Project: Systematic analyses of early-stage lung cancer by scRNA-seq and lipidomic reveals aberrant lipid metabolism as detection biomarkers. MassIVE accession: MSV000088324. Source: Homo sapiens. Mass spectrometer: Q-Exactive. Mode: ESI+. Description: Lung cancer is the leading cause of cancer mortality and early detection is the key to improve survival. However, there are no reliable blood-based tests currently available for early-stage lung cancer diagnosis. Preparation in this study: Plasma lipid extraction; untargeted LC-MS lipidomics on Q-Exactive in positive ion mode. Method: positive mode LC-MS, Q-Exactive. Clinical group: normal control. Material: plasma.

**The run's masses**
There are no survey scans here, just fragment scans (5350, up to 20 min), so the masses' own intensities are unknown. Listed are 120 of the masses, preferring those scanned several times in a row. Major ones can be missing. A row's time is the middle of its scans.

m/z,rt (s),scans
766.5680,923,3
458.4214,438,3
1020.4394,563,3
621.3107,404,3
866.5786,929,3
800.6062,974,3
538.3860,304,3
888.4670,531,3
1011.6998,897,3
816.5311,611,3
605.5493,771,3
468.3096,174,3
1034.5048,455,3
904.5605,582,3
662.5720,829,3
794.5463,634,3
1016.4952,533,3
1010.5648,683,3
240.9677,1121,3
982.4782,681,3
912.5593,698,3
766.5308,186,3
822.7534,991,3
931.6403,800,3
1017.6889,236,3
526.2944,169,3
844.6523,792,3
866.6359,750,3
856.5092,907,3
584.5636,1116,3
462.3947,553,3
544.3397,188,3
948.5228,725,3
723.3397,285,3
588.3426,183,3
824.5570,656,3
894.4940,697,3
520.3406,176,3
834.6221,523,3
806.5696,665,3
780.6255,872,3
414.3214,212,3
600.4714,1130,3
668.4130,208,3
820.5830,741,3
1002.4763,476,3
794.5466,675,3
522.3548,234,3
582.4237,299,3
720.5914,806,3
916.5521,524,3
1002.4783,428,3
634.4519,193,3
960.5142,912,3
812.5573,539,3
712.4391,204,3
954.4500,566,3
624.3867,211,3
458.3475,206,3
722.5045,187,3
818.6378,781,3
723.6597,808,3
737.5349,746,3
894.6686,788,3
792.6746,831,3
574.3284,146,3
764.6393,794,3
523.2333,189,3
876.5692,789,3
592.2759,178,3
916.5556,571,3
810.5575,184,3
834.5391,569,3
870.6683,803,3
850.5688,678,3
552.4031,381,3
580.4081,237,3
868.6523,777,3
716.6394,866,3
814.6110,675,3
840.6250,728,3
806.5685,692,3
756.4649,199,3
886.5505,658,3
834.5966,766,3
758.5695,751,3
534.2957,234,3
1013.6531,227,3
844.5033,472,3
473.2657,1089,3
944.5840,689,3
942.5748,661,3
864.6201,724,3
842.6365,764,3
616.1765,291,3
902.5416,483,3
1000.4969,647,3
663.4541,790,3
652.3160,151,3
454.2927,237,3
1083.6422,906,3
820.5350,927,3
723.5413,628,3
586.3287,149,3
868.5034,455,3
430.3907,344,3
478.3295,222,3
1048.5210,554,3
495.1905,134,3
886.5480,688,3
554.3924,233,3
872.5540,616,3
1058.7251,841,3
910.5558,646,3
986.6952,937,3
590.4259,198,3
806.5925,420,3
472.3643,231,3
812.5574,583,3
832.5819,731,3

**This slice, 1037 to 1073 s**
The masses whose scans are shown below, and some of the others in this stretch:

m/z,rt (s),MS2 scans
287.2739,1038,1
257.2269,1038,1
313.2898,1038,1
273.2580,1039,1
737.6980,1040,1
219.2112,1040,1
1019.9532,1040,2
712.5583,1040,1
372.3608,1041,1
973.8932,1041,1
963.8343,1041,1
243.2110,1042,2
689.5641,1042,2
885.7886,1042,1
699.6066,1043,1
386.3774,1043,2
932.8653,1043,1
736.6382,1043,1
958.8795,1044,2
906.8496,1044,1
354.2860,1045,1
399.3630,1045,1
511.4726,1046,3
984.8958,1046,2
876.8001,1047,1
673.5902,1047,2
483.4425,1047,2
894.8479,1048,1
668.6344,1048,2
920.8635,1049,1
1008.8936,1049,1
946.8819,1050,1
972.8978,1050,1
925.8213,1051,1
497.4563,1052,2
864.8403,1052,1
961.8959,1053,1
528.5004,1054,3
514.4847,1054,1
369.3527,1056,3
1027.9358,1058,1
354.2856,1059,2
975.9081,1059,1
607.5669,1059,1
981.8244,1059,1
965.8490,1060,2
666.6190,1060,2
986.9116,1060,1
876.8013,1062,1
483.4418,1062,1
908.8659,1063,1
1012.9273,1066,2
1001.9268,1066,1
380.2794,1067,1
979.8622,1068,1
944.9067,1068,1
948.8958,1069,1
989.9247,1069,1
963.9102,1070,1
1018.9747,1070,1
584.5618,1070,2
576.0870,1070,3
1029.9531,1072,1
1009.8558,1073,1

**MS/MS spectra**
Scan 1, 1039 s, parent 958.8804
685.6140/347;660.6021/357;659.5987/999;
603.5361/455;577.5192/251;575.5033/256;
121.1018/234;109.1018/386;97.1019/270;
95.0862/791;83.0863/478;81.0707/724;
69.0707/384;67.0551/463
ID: Lipid: TG 58:3 (C61H112O6, [M+NH4]+).
Peaks: 67.0551 = C5H7+ | 69.0707 = C5H9+ | 81.0707 = C6H9+ | 83.0863 = C6H11+ | 95.0862 = C7H11+ | 97.1019 = C7H13+ | 109.1018 = C8H13+ | 121.1018 = C9H13+ | 575.5033 = C37H67O4+ | 577.5192 = C37H69O4+ | 603.5361 = C39H71O4+ | 659.5987 = C43H79O4+ | 685.6140 = C45H81O4+

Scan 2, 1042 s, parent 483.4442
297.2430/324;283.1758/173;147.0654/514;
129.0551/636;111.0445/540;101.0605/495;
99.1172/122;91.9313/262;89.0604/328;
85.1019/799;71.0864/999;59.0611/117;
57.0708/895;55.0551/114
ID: Likely formula C30H58O4 ([M+H]+, ion C30H59O4+). Estimated probability 0.97. Likely class: Fatty Acyls.
Peaks: 55.0551 = C4H7+ | 57.0708 = C4H9+ | 71.0864 = C5H11+ | 85.1019 = C6H13+ | 99.1172 = C7H15+ | 101.0605 = C5H9O2+ | 111.0445 = C6H7O2+ | 129.0551 = C6H9O3+ | 147.0654 = C6H11O4+ | 297.2430 = C18H33O3+
Candidates for C30H58O4 [M+H]+, with the chance of each: bis(10-methylundecyl) hexanedioate, CC(C)CCCCCCCCCOC(=O)CCCCC(=O)OCCCCCCCCCC(C)C, p=0.24 | didodecyl hexanedioate, CCCCCCCCCCCCOC(=O)CCCCC(=O)OCCCCCCCCCCCC, p=0.09 | bis(2-ethyldecyl) hexanedioate, CCCCCCCCC(CC)COC(=O)CCCCC(=O)OCC(CC)CCCCCCCC, p=0.05 | bis(2-butyloctyl) hexanedioate, CCCCCCC(CCCC)COC(=O)CCCCC(=O)OCC(CCCC)CCCCCC, p=0.04 | other, p=0.58

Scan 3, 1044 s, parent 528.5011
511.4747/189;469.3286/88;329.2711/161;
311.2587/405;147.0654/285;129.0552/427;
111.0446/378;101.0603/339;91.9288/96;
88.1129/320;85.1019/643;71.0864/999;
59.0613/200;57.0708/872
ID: The ion is C32H66NO4+. Estimated probability 1.00. Likely class: Fatty Acyls.
Peaks: 57.0708 = C4H9+ | 71.0864 = C5H11+ | 85.1019 = C6H13+ | 101.0603 = C5H9O2+ | 111.0446 = C6H7O2+ | 129.0552 = C6H9O3+ | 147.0654 = C6H11O4+ | 329.2711 = C19H37O4+ | 511.4747 = C32H63O4+ loss of NH3

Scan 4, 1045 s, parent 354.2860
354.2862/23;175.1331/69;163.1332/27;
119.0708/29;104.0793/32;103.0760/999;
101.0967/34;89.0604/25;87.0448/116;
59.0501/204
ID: Likely formula C17H36O6 ([M+NH4]+, ion C17H40NO6+). Estimated probability 0.95. Likely class: Organooxygen compounds.
Peaks: 59.0501 = C3H7O+ | 87.0448 = C4H7O2+ | 103.0760 = C5H11O2+ | 175.1331 = C9H19O3+ | 354.2862 = C17H40NO6+ precursor
Candidates for C17H36O6 [M+NH4]+, with the chance of each: CCCCOCCOCCOCOCCOCCOCCCC, p=0.42 | other, p=0.58

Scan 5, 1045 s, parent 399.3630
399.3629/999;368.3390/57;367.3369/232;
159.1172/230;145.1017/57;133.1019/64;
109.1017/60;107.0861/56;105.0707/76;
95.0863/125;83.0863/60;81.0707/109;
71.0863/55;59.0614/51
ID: The ion is C28H47O+. Estimated probability 0.99. Likely class: Steroids and steroid derivatives.
Peaks: 71.0863 = C5H11+ | 81.0707 = C6H9+ | 83.0863 = C6H11+ | 95.0863 = C7H11+ | 105.0707 = C8H9+ | 107.0861 = C8H11+ | 109.1017 = C8H13+ | 133.1019 = C10H13+ | 145.1017 = C11H13+ | 159.1172 = C12H15+ | 367.3369 = C27H43+ loss of CH4O | 399.3629 = C28H47O+ precursor

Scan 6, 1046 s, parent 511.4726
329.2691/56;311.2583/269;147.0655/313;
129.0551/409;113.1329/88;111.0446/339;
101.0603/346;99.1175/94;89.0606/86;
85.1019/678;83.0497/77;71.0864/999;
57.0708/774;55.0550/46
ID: The ion is C32H63O4+. Estimated probability 0.99. Likely class: Fatty Acyls.
Peaks: 55.0550 = C4H7+ | 57.0708 = C4H9+ | 71.0864 = C5H11+ | 83.0497 = C5H7O+ | 85.1019 = C6H13+ | 99.1175 = C7H15+ | 101.0603 = C5H9O2+ | 111.0446 = C6H7O2+ | 113.1329 = C8H17+ | 129.0551 = C6H9O3+ | 147.0655 = C6H11O4+ | 311.2583 = C19H35O3+ | 329.2691 = C19H37O4+

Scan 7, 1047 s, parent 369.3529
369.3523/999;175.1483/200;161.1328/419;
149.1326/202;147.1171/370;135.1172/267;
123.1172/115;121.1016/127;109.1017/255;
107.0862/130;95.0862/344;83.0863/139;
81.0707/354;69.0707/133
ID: The ion is C27H45+. Estimated probability 1.00. Likely class: Steroids and steroid derivatives. Possibly formed in the source.
Peaks: 69.0707 = C5H9+ | 81.0707 = C6H9+ | 83.0863 = C6H11+ | 95.0862 = C7H11+ | 107.0862 = C8H11+ | 109.1017 = C8H13+ | 121.1016 = C9H13+ | 123.1172 = C9H15+ | 135.1172 = C10H15+ | 147.1171 = C11H15+ | 149.1326 = C11H17+ | 161.1328 = C12H17+ | 175.1483 = C13H19+ | 369.3523 = C27H45+ precursor

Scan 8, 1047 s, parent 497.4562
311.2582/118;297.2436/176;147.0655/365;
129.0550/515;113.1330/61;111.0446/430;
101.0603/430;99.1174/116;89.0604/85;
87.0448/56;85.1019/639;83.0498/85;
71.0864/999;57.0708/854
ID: The ion is C31H61O4+. Estimated probability 0.98. Likely class: Fatty Acyls.
Peaks: 57.0708 = C4H9+ | 71.0864 = C5H11+ | 83.0498 = C5H7O+ | 85.1019 = C6H13+ | 87.0448 = C4H7O2+ | 99.1174 = C7H15+ | 101.0603 = C5H9O2+ | 111.0446 = C6H7O2+ | 113.1330 = C8H17+ | 129.0550 = C6H9O3+ | 147.0655 = C6H11O4+ | 297.2436 = C18H33O3+ | 311.2582 = C19H35O3+

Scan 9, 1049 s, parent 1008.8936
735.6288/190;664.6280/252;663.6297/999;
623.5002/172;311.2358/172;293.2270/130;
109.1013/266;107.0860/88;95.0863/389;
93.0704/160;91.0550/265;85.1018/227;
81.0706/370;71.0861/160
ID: The ion is C65H118NO6+. Estimated probability 0.98. Likely class: Glycerolipids.
Peaks: 71.0861 = C5H11+ | 81.0706 = C6H9+ | 85.1018 = C6H13+ | 91.0550 = C7H7+ | 93.0704 = C7H9+ | 95.0863 = C7H11+ | 107.0860 = C8H11+ | 109.1013 = C8H13+ | 293.2270 = C22H29+ | 663.6297 = C43H83O4+ | 664.6280 = C42H82NO4+ | 735.6288 = C49H83O4+

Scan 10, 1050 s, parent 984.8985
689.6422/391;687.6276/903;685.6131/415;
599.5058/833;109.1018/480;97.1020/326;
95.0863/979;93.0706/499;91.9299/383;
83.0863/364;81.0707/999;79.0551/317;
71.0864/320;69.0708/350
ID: The ion is C63H118NO6+. Estimated probability 1.00. Likely class: Glycerolipids.
Peaks: 69.0708 = C5H9+ | 71.0864 = C5H11+ | 79.0551 = C6H7+ | 81.0707 = C6H9+ | 83.0863 = C6H11+ | 93.0706 = C7H9+ | 95.0863 = C7H11+ | 97.1020 = C7H13+ | 109.1018 = C8H13+ | 599.5058 = C39H67O4+ | 685.6131 = C45H81O4+ | 687.6276 = C45H83O4+ | 689.6422 = C45H85O4+

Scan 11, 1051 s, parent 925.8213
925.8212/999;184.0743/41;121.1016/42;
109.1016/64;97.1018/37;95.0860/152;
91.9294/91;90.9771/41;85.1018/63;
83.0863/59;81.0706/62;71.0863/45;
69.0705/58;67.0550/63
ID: Tentative composition C58H110NaO6+.
Peaks: 67.0550 = C5H7+ | 69.0705 = C5H9+ | 71.0863 = C5H11+ | 81.0706 = C6H9+ | 83.0863 = C6H11+ | 85.1018 = C6H13+ | 95.0860 = C7H11+ | 97.1018 = C7H13+ | 109.1016 = C8H13+ | 121.1016 = C9H13+ | 925.8212 = C58H110NaO6+ precursor

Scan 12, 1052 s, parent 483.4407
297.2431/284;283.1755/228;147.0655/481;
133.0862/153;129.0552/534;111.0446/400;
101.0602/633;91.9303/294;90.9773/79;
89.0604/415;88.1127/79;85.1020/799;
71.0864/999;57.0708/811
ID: Likely formula C30H58O4 ([M+H]+, ion C30H59O4+). Estimated probability 0.96. Likely class: Fatty Acyls.
Peaks: 57.0708 = C4H9+ | 71.0864 = C5H11+ | 85.1020 = C6H13+ | 101.0602 = C5H9O2+ | 111.0446 = C6H7O2+ | 129.0552 = C6H9O3+ | 147.0655 = C6H11O4+ | 297.2431 = C18H33O3+
Candidates for C30H58O4 [M+H]+, with the chance of each: bis(10-methylundecyl) hexanedioate, CC(C)CCCCCCCCCOC(=O)CCCCC(=O)OCCCCCCCCCC(C)C, p=0.24 | didodecyl hexanedioate, CCCCCCCCCCCCOC(=O)CCCCC(=O)OCCCCCCCCCCCC, p=0.09 | bis(2-ethyldecyl) hexanedioate, CCCCCCCCC(CC)COC(=O)CCCCC(=O)OCC(CC)CCCCCCCC, p=0.05 | bis(2-butyloctyl) hexanedioate, CCCCCCC(CCCC)COC(=O)CCCCC(=O)OCC(CCCC)CCCCCC, p=0.04 | other, p=0.58

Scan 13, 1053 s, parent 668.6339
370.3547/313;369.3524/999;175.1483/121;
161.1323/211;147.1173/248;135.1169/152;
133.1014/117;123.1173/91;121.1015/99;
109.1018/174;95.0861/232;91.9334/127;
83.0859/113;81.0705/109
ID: CE 18:1, C45H78O2, [M+NH4]+; cholesteryl ester by its class-specific fragments.
Peaks: 81.0705 = C6H9+ | 83.0859 = C6H11+ | 95.0861 = C7H11+ | 109.1018 = C8H13+ | 121.1015 = C9H13+ | 123.1173 = C9H15+ | 133.1014 = C10H13+ | 135.1169 = C10H15+ | 147.1173 = C11H15+ | 161.1323 = C12H17+ | 175.1483 = C13H19+ | 369.3524 = C27H45+

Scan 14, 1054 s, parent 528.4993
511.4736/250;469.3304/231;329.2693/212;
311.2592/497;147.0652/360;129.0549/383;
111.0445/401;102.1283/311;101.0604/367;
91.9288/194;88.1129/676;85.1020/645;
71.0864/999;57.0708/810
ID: The ion is C32H66NO4+. Estimated probability 0.99. Likely class: Fatty Acyls.
Peaks: 57.0708 = C4H9+ | 71.0864 = C5H11+ | 85.1020 = C6H13+ | 101.0604 = C5H9O2+ | 111.0445 = C6H7O2+ | 129.0549 = C6H9O3+ | 147.0652 = C6H11O4+ | 329.2693 = C19H37O4+ | 511.4736 = C32H63O4+ loss of NH3

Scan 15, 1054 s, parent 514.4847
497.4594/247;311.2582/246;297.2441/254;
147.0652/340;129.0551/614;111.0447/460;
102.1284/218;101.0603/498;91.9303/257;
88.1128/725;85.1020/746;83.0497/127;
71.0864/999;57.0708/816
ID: The ion is C31H64NO4+. Estimated probability 0.93. Likely class: Fatty Acyls.
Peaks: 57.0708 = C4H9+ | 71.0864 = C5H11+ | 83.0497 = C5H7O+ | 85.1020 = C6H13+ | 101.0603 = C5H9O2+ | 111.0447 = C6H7O2+ | 129.0551 = C6H9O3+ | 147.0652 = C6H11O4+ | 497.4594 = C31H61O4+ loss of NH3

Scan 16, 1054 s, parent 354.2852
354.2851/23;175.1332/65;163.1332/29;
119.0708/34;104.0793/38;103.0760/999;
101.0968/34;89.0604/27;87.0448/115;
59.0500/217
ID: Likely formula C17H36O6 ([M+NH4]+, ion C17H40NO6+). Estimated probability 0.95. Likely class: Organooxygen compounds.
Peaks: 59.0500 = C3H7O+ | 87.0448 = C4H7O2+ | 103.0760 = C5H11O2+ | 175.1332 = C9H19O3+ | 354.2851 = C17H40NO6+ precursor
Candidates for C17H36O6 [M+NH4]+, with the chance of each: CCCCOCCOCCOCOCCOCCOCCCC, p=0.42 | other, p=0.58

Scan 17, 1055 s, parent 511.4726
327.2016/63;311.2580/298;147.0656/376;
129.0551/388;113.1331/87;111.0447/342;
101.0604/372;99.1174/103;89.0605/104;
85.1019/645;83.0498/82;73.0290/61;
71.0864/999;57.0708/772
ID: The ion is C32H63O4+. Estimated probability 0.99. Likely class: Fatty Acyls.
Peaks: 57.0708 = C4H9+ | 71.0864 = C5H11+ | 73.0290 = C3H5O2+ | 83.0498 = C5H7O+ | 85.1019 = C6H13+ | 99.1174 = C7H15+ | 101.0604 = C5H9O2+ | 111.0447 = C6H7O2+ | 113.1331 = C8H17+ | 129.0551 = C6H9O3+ | 147.0656 = C6H11O4+ | 311.2580 = C19H35O3+

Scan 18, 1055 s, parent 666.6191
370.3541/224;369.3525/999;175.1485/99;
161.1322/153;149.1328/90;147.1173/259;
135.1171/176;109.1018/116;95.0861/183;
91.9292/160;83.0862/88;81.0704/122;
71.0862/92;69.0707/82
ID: CE 18:2, C45H76O2, [M+NH4]+; cholesteryl ester by its class-specific fragments.
Peaks: 69.0707 = C5H9+ | 71.0862 = C5H11+ | 81.0704 = C6H9+ | 83.0862 = C6H11+ | 95.0861 = C7H11+ | 109.1018 = C8H13+ | 135.1171 = C10H15+ | 147.1173 = C11H15+ | 149.1328 = C11H17+ | 161.1322 = C12H17+ | 175.1485 = C13H19+ | 369.3525 = C27H45+

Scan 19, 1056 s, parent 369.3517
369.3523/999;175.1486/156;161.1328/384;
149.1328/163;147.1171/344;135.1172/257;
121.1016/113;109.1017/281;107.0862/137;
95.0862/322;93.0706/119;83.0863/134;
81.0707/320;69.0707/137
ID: The ion is C27H45+. Estimated probability 1.00. Likely class: Steroids and steroid derivatives. Possibly formed in the source.
Peaks: 69.0707 = C5H9+ | 81.0707 = C6H9+ | 83.0863 = C6H11+ | 93.0706 = C7H9+ | 95.0862 = C7H11+ | 107.0862 = C8H11+ | 109.1017 = C8H13+ | 121.1016 = C9H13+ | 135.1172 = C10H15+ | 147.1171 = C11H15+ | 149.1328 = C11H17+ | 161.1328 = C12H17+ | 175.1486 = C13H19+ | 369.3523 = C27H45+ precursor

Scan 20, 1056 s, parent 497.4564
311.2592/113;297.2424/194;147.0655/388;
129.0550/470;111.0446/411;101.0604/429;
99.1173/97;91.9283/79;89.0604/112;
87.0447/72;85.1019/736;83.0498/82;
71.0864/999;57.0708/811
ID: The ion is C31H61O4+. Estimated probability 0.98. Likely class: Fatty Acyls.
Peaks: 57.0708 = C4H9+ | 71.0864 = C5H11+ | 83.0498 = C5H7O+ | 85.1019 = C6H13+ | 87.0447 = C4H7O2+ | 99.1173 = C7H15+ | 101.0604 = C5H9O2+ | 111.0446 = C6H7O2+ | 129.0550 = C6H9O3+ | 147.0655 = C6H11O4+ | 297.2424 = C18H33O3+ | 311.2592 = C19H35O3+

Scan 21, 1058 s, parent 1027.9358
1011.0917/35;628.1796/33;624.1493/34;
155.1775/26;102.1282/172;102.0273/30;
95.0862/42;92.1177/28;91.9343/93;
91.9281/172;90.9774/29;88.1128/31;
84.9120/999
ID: Tentative composition C65H123N2O6+. This ion alone may not settle the call. Much of the strong signal is not assigned to this ion.

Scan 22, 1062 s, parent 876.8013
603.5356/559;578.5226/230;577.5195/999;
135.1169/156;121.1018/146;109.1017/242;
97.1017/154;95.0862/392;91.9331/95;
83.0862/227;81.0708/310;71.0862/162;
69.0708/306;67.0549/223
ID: Level 3: TG 52:2 | C55H102O6 | [M+NH4]+.
Peaks: 67.0549 = C5H7+ | 69.0708 = C5H9+ | 71.0862 = C5H11+ | 81.0708 = C6H9+ | 83.0862 = C6H11+ | 95.0862 = C7H11+ | 97.1017 = C7H13+ | 109.1017 = C8H13+ | 121.1018 = C9H13+ | 135.1169 = C10H15+ | 577.5195 = C37H69O4+ | 603.5356 = C39H71O4+

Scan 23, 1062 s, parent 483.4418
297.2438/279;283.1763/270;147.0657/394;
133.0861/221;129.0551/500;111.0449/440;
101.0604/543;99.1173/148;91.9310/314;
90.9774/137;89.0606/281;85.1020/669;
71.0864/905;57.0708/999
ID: Likely formula C30H58O4 ([M+H]+, ion C30H59O4+). Estimated probability 0.96. Likely class: Fatty Acyls.
Peaks: 57.0708 = C4H9+ | 71.0864 = C5H11+ | 85.1020 = C6H13+ | 99.1173 = C7H15+ | 101.0604 = C5H9O2+ | 111.0449 = C6H7O2+ | 129.0551 = C6H9O3+ | 147.0657 = C6H11O4+ | 297.2438 = C18H33O3+
Candidates for C30H58O4 [M+H]+, with the chance of each: bis(10-methylundecyl) hexanedioate, CC(C)CCCCCCCCCOC(=O)CCCCC(=O)OCCCCCCCCCC(C)C, p=0.24 | didodecyl hexanedioate, CCCCCCCCCCCCOC(=O)CCCCC(=O)OCCCCCCCCCCCC, p=0.09 | bis(2-ethyldecyl) hexanedioate, CCCCCCCCC(CC)COC(=O)CCCCC(=O)OCC(CC)CCCCCCCC, p=0.05 | bis(2-butyloctyl) hexanedioate, CCCCCCC(CCCC)COC(=O)CCCCC(=O)OCC(CCCC)CCCCCC, p=0.04 | other, p=0.58

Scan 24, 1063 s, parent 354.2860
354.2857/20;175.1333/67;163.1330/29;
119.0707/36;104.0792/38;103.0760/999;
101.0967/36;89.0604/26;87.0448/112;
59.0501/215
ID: Likely formula C17H36O6 ([M+NH4]+, ion C17H40NO6+). Estimated probability 0.95. Likely class: Organooxygen compounds.
Peaks: 59.0501 = C3H7O+ | 87.0448 = C4H7O2+ | 103.0760 = C5H11O2+ | 175.1333 = C9H19O3+ | 354.2857 = C17H40NO6+ precursor
Candidates for C17H36O6 [M+NH4]+, with the chance of each: CCCCOCCOCCOCOCCOCCOCCCC, p=0.42 | other, p=0.58

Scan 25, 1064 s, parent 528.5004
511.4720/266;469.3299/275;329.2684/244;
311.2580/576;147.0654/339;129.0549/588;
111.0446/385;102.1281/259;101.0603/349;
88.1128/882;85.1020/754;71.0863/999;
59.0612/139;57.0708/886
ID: The ion is C32H66NO4+. Estimated probability 1.00. Likely class: Fatty Acyls.
Peaks: 57.0708 = C4H9+ | 71.0863 = C5H11+ | 85.1020 = C6H13+ | 101.0603 = C5H9O2+ | 111.0446 = C6H7O2+ | 129.0549 = C6H9O3+ | 147.0654 = C6H11O4+ | 329.2684 = C19H37O4+ | 511.4720 = C32H63O4+ loss of NH3

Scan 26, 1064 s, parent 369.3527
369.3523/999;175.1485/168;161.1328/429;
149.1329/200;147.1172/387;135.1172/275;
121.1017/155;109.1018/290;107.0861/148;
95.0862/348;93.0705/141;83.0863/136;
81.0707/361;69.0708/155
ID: The ion is C27H45+. Estimated probability 1.00. Likely class: Steroids and steroid derivatives. Possibly formed in the source.
Peaks: 69.0708 = C5H9+ | 81.0707 = C6H9+ | 83.0863 = C6H11+ | 93.0705 = C7H9+ | 95.0862 = C7H11+ | 107.0861 = C8H11+ | 109.1018 = C8H13+ | 121.1017 = C9H13+ | 135.1172 = C10H15+ | 147.1172 = C11H15+ | 149.1329 = C11H17+ | 161.1328 = C12H17+ | 175.1485 = C13H19+ | 369.3523 = C27H45+ precursor

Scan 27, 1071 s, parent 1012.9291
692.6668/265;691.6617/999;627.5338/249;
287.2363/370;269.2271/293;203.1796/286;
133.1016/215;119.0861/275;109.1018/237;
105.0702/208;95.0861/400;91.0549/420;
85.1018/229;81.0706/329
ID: Level 3: TG 62:4 | C65H118O6 | [M+NH4]+.
Peaks: 81.0706 = C6H9+ | 85.1018 = C6H13+ | 91.0549 = C7H7+ | 95.0861 = C7H11+ | 105.0702 = C8H9+ | 109.1018 = C8H13+ | 119.0861 = C9H11+ | 133.1016 = C10H13+ | 203.1796 = C15H23+ | 269.2271 = C20H29+ | 287.2363 = C20H31O+ | 627.5338 = C41H71O4+ | 691.6617 = C45H87O4+

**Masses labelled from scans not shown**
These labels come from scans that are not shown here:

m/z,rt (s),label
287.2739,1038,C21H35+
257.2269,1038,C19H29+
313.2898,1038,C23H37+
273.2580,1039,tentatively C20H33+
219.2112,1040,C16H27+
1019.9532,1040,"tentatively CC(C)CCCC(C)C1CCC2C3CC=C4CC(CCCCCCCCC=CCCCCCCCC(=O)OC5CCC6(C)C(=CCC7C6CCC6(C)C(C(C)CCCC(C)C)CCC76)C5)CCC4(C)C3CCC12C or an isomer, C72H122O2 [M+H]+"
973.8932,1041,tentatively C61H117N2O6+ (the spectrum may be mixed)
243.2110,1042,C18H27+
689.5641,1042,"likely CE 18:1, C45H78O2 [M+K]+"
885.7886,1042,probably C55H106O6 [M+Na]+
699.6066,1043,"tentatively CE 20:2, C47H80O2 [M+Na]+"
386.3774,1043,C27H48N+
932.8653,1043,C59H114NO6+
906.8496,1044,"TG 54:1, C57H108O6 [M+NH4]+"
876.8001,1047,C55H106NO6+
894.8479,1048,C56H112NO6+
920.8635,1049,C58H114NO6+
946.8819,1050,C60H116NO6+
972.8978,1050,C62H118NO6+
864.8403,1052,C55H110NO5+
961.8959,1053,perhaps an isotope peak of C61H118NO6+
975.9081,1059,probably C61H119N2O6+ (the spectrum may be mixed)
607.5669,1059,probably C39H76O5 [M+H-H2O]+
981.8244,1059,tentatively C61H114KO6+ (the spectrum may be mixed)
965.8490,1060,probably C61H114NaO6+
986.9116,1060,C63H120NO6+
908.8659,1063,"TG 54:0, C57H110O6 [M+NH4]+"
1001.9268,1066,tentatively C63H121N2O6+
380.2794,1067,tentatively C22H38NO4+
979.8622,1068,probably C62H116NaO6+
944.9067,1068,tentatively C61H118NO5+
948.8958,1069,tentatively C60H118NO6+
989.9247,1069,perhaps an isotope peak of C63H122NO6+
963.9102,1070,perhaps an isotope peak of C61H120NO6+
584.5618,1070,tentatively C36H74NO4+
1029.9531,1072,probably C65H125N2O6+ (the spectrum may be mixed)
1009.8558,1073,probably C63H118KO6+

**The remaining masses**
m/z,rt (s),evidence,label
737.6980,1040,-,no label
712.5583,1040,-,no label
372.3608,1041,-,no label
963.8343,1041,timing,probably [M+Na]+ of the molecule that gives 958.8795 (TG 58:3)
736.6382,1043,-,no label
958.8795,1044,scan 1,"TG 58:3, C61H112O6 [M+NH4]+"
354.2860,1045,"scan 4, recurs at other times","probably C17H36O6 [M+NH4]+ (perhaps background, or a peak's tail)"
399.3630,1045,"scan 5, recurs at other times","C28H47O+ (perhaps background, or a peak's tail)"
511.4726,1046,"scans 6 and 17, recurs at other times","C32H63O4+ (perhaps background, or a peak's tail)"
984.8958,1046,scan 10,C63H118NO6+
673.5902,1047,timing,probably [M+Na]+ of the molecule that gives 668.6344 (CE 18:1)
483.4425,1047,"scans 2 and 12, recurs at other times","probably C30H58O4 [M+H]+ (perhaps background, or a peak's tail)"
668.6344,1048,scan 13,"CE 18:1, C45H78O2 [M+NH4]+"
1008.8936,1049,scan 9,C65H118NO6+
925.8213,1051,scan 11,tentatively C58H110NaO6+
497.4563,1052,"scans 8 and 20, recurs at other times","C31H61O4+ (perhaps background, or a peak's tail)"
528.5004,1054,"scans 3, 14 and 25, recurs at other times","C32H66NO4+ (perhaps background, or a peak's tail)"
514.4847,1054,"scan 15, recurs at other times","C31H64NO4+ (perhaps background, or a peak's tail)"
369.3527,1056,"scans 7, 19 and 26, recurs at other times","C27H45+ (perhaps background, or a peak's tail)"
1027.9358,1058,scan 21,tentatively C65H123N2O6+ (the spectrum may be mixed)
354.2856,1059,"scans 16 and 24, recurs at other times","probably C17H36O6 [M+NH4]+ (perhaps background, or a peak's tail)"
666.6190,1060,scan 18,"CE 18:2, C45H76O2 [M+NH4]+"
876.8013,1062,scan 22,"TG 52:2, C55H102O6 [M+NH4]+"
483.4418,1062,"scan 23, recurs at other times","probably C30H58O4 [M+H]+ (perhaps background, or a peak's tail)"
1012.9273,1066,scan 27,"TG 62:4, C65H118O6 [M+NH4]+"
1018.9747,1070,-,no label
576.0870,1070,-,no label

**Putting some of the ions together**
- At 1044 s, 2 masses probably come from one molecule, TG 58:3 (C61H112O6): 958.8795 [M+NH4]+ and 963.8343 [M+Na]+.
- At 1048 s, 2 masses probably come from one molecule, CE 18:1 (C45H78O2): 668.6344 [M+NH4]+ and 673.5902 [M+Na]+.